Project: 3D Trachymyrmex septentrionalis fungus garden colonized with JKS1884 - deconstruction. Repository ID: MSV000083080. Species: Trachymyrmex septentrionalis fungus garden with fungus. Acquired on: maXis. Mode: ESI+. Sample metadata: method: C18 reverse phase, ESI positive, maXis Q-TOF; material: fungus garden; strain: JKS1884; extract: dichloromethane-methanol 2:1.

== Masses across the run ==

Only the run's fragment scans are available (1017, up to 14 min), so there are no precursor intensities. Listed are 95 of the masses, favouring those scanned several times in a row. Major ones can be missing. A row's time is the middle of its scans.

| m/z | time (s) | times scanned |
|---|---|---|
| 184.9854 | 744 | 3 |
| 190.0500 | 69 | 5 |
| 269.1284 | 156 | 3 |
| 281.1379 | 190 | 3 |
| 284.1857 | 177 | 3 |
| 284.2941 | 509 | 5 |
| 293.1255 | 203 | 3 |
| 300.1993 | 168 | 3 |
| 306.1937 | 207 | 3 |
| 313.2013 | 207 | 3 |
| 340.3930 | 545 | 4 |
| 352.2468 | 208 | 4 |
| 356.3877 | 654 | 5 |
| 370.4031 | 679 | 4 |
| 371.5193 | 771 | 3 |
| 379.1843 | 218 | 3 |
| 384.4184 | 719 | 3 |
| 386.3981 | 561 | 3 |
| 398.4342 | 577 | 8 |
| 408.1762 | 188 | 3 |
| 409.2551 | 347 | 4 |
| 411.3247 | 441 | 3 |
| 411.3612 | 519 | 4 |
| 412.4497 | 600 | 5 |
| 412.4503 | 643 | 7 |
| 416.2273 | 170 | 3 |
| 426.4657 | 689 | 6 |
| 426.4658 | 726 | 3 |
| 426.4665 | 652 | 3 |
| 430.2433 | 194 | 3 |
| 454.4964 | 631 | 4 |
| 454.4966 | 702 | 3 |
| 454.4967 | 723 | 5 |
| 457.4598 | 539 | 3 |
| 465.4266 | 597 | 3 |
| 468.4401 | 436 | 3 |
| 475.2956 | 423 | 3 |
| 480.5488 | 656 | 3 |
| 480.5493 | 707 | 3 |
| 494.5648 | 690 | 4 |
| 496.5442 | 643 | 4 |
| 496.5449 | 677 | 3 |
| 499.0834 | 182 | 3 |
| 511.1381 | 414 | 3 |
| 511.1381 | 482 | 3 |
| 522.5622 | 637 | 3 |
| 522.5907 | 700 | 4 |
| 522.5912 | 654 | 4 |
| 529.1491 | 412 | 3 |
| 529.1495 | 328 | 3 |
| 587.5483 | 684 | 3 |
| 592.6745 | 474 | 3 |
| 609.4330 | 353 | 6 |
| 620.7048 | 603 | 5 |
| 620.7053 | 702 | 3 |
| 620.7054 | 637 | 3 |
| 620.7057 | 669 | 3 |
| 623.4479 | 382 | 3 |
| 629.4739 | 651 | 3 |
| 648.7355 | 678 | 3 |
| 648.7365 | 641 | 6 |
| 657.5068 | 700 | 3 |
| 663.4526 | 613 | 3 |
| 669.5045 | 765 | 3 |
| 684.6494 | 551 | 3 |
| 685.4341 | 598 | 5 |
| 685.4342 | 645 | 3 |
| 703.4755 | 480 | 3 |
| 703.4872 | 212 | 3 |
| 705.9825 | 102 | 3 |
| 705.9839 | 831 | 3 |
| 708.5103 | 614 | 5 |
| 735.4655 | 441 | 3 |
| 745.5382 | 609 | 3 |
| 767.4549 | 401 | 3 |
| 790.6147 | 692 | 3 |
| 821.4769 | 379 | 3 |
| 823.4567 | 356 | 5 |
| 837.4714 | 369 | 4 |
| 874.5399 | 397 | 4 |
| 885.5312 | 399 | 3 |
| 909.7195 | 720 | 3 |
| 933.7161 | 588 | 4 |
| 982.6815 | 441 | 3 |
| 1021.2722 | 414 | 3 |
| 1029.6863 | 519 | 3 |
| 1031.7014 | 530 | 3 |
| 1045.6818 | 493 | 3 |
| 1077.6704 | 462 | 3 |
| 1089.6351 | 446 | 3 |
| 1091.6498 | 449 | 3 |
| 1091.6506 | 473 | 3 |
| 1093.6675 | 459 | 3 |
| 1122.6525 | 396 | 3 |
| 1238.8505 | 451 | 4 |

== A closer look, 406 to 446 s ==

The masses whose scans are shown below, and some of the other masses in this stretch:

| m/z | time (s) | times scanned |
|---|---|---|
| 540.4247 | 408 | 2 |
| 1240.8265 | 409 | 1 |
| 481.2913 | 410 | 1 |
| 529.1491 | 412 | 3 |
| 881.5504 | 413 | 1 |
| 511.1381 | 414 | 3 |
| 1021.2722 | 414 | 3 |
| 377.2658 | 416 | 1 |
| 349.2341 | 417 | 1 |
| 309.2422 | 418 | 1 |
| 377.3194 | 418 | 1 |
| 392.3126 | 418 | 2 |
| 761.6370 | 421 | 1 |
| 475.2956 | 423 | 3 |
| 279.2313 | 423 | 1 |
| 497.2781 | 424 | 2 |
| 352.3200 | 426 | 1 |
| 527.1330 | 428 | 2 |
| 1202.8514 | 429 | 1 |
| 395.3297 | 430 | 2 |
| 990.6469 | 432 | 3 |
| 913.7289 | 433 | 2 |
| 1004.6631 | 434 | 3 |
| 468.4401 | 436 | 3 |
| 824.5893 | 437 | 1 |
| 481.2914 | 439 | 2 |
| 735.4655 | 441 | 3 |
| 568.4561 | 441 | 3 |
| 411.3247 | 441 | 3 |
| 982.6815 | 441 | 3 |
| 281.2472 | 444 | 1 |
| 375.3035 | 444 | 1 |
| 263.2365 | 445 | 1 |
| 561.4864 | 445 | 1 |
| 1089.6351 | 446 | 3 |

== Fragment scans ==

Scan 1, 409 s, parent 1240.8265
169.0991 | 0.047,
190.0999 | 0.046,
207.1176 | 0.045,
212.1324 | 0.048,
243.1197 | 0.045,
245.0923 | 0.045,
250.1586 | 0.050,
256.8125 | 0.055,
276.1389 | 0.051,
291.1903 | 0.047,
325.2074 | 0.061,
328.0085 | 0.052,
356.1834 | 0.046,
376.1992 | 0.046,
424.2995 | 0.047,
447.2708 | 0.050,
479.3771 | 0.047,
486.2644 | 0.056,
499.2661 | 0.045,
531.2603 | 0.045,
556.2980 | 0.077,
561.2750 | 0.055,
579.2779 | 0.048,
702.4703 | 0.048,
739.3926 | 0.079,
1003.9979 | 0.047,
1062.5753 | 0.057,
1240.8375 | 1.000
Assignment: Tentatively Cyclosporin C, CC=CCC(C)C(O)C1C(=O)NC(C(C)O)C(=O)N(C)CC(=O)N(C)C(CC(C)C)C(=O)NC(C(C)C)C(=O)N(C)C(CC(C)C)C(=O)NC(C)C(=O)NC(C)C(=O)N(C)C(CC(C)C)C(=O)N(C)C(CC(C)C)C(=O)N(C)C(C(C)C)C(=O)N1C or a related isomer (C62H111N11O13, [M+Na]+). Estimated probability 0.58. Likely class: Peptidomimetics.
Peak assignments:
1240.8375 precursor
250.1586 C18H20N+
245.0923 C13H13N2O3+
207.1176 C16H15+
190.0999 C12H14O2+•

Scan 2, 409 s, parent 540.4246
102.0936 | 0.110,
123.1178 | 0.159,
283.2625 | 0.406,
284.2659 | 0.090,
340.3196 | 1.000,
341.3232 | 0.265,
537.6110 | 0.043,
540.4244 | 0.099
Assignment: Ion formula probably C31H58NO6+. This scan alone may not settle the call.

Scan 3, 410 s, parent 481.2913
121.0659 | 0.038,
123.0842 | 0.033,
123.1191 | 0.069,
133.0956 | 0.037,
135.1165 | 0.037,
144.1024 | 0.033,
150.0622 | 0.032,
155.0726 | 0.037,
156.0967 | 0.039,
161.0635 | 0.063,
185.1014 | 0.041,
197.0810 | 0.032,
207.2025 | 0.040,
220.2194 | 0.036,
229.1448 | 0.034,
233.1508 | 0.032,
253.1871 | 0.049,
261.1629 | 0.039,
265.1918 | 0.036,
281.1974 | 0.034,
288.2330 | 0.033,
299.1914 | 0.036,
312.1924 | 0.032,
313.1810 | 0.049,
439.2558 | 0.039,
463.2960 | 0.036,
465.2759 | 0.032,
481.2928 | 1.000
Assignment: Ion formula probably C28H42NaO5+. Another ion of the same compound would help confirm this.

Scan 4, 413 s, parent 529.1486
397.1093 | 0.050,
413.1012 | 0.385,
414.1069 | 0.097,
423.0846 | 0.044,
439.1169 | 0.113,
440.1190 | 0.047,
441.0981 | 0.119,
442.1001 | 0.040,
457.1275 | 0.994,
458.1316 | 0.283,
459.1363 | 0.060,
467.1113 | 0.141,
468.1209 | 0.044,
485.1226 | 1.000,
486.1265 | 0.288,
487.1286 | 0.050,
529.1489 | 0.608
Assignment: Ion C30H25O9+, likely [M+H]+ of C30H24O9; structure open. This scan alone may not settle the call. Estimated probability 0.81.
Chance of each structure:
Chrysoaphin-sl-1, CC1OC(C)C2OC3=CC(=O)c4c(O)c5c6c7c8c9c(c(O)c1c2c9c3c47)C(=O)CC8(O)OC6C(C)OC5C as [M+H]+ 0.21
xanthoaphin, CC1OC(C)C2OC3(O)CC(=O)c4c(O)c5c6c7c8c9c(c(O)c1c2c9c3c47)C(=O)CC8(O)OC6C(C)OC5C as [M+H-H2O]+ 0.10
something else 0.69
Peak assignments:
529.1489 precursor
485.1226 C28H21O8+ (loss of C2H4O)
467.1113 C28H19O7+ (loss of C2H6O2)
457.1275 C27H21O7+ (loss of C3H4O2)
441.0981 C26H17O7+ (loss of C4H8O2)
439.1169 C27H19O6+ (loss of C3H6O3)
413.1012 C25H17O6+
397.1093 C25H17O5+

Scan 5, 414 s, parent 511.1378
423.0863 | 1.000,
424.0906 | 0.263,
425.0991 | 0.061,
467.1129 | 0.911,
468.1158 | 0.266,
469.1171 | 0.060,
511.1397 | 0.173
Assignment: Ion formula probably C30H23O8+. Another ion of the same compound would help confirm this. Estimated probability 0.77.
Peak assignments:
511.1397 precursor
467.1129 C28H19O7+ (loss of C2H4O)
423.0863 C26H15O6+ (loss of C4H8O2)

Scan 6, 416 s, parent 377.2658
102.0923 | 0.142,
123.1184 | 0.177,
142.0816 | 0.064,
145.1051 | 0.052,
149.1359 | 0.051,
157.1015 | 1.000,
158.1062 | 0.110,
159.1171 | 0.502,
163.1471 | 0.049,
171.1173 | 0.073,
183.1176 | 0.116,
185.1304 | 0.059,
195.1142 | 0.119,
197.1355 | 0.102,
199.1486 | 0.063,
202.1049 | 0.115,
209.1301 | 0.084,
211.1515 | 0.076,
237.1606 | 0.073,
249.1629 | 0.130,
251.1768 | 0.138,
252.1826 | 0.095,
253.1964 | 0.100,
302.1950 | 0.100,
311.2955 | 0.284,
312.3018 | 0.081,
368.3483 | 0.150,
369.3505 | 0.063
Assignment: Probably MG 18:2, C21H38O4, as [M+Na]+. Another ion of the same compound would help confirm this. Estimated probability 0.89.
Peak assignments:
253.1964 C19H25+
199.1486 C15H19+
183.1176 C14H15+
171.1173 C13H15+
159.1171 C12H15+
157.1015 C12H13+

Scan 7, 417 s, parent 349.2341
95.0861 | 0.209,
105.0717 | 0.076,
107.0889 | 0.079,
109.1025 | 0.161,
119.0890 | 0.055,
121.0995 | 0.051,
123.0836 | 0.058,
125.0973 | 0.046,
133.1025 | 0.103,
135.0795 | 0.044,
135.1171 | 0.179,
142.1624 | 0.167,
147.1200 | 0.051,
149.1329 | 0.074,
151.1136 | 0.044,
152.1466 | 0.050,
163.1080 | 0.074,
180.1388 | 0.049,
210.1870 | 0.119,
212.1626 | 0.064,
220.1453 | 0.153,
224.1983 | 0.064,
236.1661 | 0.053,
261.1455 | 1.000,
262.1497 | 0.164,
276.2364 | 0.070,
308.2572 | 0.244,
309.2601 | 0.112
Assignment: Ion C19H34NaO4+, likely [M+Na]+ of C19H34O4; structure open. Estimated probability 0.78.
Peak assignments:
261.1455 C14H22NaO3+ (loss of C5H12O)
149.1329 C11H17+
135.1171 C10H15+
95.0861 C7H11+

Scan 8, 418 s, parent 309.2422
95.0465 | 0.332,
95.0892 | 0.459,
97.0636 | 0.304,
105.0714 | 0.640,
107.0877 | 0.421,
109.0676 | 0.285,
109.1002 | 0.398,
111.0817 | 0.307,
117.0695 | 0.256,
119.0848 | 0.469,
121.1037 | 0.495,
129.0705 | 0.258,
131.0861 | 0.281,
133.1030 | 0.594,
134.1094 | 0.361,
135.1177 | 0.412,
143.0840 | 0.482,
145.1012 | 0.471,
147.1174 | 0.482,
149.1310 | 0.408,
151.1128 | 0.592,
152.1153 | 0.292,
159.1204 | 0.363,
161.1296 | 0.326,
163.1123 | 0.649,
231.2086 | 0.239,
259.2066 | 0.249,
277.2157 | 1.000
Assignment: The ion is C19H33O3+. This scan alone may not settle the call.

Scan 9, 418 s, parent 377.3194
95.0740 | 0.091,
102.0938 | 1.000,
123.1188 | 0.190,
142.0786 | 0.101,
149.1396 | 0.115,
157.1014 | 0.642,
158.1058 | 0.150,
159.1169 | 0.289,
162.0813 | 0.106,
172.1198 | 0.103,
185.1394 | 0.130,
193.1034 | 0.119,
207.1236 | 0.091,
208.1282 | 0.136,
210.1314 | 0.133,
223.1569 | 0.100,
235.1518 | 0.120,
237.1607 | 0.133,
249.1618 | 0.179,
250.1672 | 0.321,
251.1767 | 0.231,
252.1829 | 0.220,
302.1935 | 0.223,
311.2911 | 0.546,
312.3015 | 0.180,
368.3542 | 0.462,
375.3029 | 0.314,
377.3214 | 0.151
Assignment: Ion formula probably C28H41+. Much of the strong signal is not assigned to this ion.

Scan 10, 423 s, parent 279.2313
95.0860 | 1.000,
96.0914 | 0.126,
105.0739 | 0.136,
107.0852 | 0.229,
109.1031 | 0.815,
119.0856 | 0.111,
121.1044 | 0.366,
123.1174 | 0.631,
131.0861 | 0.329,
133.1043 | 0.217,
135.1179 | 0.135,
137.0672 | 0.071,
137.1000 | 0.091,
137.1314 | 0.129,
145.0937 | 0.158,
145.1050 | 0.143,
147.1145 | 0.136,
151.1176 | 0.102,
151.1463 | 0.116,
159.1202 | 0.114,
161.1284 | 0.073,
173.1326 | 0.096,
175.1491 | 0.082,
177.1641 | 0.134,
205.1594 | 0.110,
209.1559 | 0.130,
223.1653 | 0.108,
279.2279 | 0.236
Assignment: The ion is C18H31O2+. This scan alone may not settle the call.

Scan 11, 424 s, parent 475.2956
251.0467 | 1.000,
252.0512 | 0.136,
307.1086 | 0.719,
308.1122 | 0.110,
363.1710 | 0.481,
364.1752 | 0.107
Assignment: Ion C28H44O4P+, likely [M+H]+ of C28H43O4P; structure open. Estimated probability 0.90. Likely class: Organic phosphoric acids and derivatives.
Peak assignments:
363.1710 C20H28O4P+
307.1086 C16H20O4P+
251.0467 C12H12O4P+

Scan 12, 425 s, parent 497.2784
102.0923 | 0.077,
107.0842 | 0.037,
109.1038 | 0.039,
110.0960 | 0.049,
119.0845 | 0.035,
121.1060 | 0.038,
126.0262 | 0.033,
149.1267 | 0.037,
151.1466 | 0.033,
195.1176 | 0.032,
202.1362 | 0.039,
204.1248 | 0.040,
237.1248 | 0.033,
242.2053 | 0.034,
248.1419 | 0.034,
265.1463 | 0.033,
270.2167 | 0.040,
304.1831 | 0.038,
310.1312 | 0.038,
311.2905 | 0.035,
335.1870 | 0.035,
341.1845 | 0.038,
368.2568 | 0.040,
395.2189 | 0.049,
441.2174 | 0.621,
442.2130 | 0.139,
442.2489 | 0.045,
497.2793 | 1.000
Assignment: Appears at about the same time as scan 11, and the two masses fit one molecule, C28H43O4P, as [M+H]+ there and [M+Na]+ here. Without that clue: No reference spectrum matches. No formula scored well. Losses from the precursor: C4H8 to 441.2174. Low-mass fragments fit 110.0960 C7H12N+, 102.0923 C5H12NO+.

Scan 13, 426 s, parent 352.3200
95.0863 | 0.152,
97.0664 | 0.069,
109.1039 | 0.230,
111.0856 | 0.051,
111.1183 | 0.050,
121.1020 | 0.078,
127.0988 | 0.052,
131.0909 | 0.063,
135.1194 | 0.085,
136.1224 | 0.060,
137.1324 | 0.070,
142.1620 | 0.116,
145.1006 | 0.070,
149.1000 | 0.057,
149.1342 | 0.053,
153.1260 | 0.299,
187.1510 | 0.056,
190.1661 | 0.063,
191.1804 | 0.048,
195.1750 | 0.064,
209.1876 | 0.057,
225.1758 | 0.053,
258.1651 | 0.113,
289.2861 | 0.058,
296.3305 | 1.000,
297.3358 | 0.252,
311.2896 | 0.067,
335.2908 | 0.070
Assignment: The ion is C22H42NO2+. Estimated probability 0.94.
Chance of each structure for C22H38O2 [M+NH4]+:
[(9E,12E)-octadeca-9,12-dienyl] 2-methylprop-2-enoate, C=C(C)C(=O)OCCCCCCCCC=CCC=CCCCCC 0.14
CCOC(=O)CC(C)CCC1=C(C)CCC2C(C)(C)CCCC12C 0.08
CC(=O)OCCC(C)CCC1(C)C(C)CCC2(C)C(C)=CCCC21 0.05
something else 0.73
Peak assignments:
296.3305 C20H42N+ (loss of C2O2)
195.1750 C13H23O+
191.1804 C14H23+
145.1006 C11H13+
137.1324 C10H17+
121.1020 C9H13+
95.0863 C7H11+

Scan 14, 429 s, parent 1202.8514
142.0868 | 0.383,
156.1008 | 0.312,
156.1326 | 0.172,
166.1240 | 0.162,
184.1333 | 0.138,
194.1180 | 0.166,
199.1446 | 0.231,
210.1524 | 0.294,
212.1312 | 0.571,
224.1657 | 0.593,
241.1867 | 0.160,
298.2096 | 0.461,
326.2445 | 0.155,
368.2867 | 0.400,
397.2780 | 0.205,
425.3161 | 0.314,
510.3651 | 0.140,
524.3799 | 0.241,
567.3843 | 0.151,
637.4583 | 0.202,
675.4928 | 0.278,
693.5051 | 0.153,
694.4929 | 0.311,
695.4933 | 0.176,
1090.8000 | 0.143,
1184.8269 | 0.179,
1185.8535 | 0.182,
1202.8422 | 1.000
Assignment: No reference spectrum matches. No formula scored well. Low-mass fragments fit 142.0868 C7H12NO2+.

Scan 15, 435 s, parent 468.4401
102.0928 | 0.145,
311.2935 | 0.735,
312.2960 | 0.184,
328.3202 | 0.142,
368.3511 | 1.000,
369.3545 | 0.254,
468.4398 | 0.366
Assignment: Tentatively CCCCCCCCCCCCCCCCCC(=O)OCCN1C(C)(C)CC(O)CC1(C)C or a related isomer (C29H57NO3, [M+H]+). Estimated probability 0.63. Likely class: Fatty Acyls.
Peak assignments:
468.4398 precursor
368.3511 C23H46NO2+
328.3202 C20H42NO2+
311.2935 C20H39O2+

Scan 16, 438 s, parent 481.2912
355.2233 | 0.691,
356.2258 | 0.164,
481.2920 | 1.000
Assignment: Ion C28H42NaO5+, likely [M+Na]+ of C28H42O5; structure open. Estimated probability 0.84. Likely class: Prenol lipids.
Peak assignments:
481.2920 precursor
355.2233 C21H32NaO3+

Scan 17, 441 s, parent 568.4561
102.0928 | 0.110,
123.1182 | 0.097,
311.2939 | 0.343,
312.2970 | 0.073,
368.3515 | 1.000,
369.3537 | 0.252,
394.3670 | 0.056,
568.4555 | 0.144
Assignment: Ion C33H62NO6+, likely [M+H]+ of C33H61NO6; structure open. This scan alone may not settle the call. Estimated probability 0.79.
Chance of each structure for C33H61NO6 [M+H]+:
CCCCCCCCCCCCCCCCCC(=O)OCCN1C(C)(C)CC(OC(=O)CCC(=O)O)CC1(C)C (in silico) 0.15
something else 0.85
Peak assignments:
568.4555 precursor
394.3670 C25H48NO2+
368.3515 C23H46NO2+
311.2939 C20H39O2+

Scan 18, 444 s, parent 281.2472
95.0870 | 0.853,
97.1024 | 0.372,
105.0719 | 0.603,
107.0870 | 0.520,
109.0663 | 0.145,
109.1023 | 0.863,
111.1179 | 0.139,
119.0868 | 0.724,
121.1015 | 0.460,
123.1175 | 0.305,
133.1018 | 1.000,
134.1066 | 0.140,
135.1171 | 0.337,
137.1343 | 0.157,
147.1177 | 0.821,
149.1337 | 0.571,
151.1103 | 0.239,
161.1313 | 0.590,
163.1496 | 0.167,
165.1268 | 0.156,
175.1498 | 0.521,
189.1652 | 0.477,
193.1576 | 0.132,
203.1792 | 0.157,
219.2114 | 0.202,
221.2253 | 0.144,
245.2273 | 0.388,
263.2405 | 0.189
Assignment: The ion is C18H33O2+. Another ion of the same compound would help confirm this.

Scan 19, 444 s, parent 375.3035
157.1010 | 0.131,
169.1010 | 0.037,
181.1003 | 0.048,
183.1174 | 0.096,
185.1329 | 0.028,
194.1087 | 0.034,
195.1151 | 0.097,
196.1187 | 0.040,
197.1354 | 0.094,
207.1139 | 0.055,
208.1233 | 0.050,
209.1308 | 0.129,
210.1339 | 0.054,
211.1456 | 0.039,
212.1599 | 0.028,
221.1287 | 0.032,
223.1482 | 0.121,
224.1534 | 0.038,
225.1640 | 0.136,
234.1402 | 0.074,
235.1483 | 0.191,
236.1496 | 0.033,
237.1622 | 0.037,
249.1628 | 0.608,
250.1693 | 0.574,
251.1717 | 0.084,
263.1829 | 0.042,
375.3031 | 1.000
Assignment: Ion formula probably C28H39+. This scan alone may not settle the call. Estimated probability 0.76.
Peak assignments:
375.3031 precursor
249.1628 C19H21+
235.1483 C18H19+
234.1402 C18H18+•
225.1640 C17H21+
223.1482 C17H19+
185.1329 C14H17+
183.1174 C14H15+
169.1010 C13H13+
157.1010 C12H13+

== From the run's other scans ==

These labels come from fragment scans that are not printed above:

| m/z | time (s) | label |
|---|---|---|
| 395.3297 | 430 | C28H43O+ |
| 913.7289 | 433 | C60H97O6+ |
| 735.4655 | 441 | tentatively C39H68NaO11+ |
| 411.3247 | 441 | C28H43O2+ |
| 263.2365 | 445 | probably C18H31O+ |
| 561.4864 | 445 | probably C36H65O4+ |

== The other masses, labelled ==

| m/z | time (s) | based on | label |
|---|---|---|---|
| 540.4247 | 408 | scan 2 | tentatively C31H58NO6+ |
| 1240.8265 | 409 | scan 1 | tentatively Cyclosporin C or an isomer, C62H111N11O13 [M+Na]+ |
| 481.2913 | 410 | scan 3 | tentatively C28H42NaO5+ |
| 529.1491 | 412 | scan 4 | probably C30H24O9 [M+H]+ |
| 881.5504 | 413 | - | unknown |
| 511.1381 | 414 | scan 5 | tentatively C30H23O8+ |
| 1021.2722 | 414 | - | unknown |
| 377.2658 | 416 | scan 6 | likely MG 18:2, C21H38O4 [M+Na]+ |
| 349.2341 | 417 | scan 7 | probably C19H34O4 [M+Na]+ |
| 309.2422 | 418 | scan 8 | probably C19H33O3+ |
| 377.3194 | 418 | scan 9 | tentatively C28H41+ (the spectrum may be mixed) |
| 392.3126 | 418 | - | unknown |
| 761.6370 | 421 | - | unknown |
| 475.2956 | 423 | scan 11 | probably C28H43O4P [M+H]+ |
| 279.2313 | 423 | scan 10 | probably C18H31O2+ |
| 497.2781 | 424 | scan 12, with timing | probably [M+Na]+ of the molecule that gives 475.2956 (C28H43O4P) |
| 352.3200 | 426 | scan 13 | C22H42NO2+ |
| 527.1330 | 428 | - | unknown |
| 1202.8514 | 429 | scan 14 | unknown |
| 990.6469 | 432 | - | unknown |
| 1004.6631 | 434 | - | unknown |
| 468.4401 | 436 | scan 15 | tentatively CCCCCCCCCCCCCCCCCC(=O)OCCN1C(C)(C)CC(O)CC1(C)C or an isomer, C29H57NO3 [M+H]+, usually a lab contaminant |
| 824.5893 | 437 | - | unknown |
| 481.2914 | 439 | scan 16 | probably C28H42O5 [M+Na]+ |
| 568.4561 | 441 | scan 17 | probably C33H61NO6 [M+H]+ |
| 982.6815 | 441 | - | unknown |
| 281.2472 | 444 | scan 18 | probably C18H33O2+ |
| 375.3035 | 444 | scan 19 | tentatively C28H39+ |
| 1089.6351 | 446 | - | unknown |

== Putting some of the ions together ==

- At 423 s, 2 masses probably come from one molecule, C28H43O4P: 475.2956 [M+H]+ and 497.2781 [M+Na]+.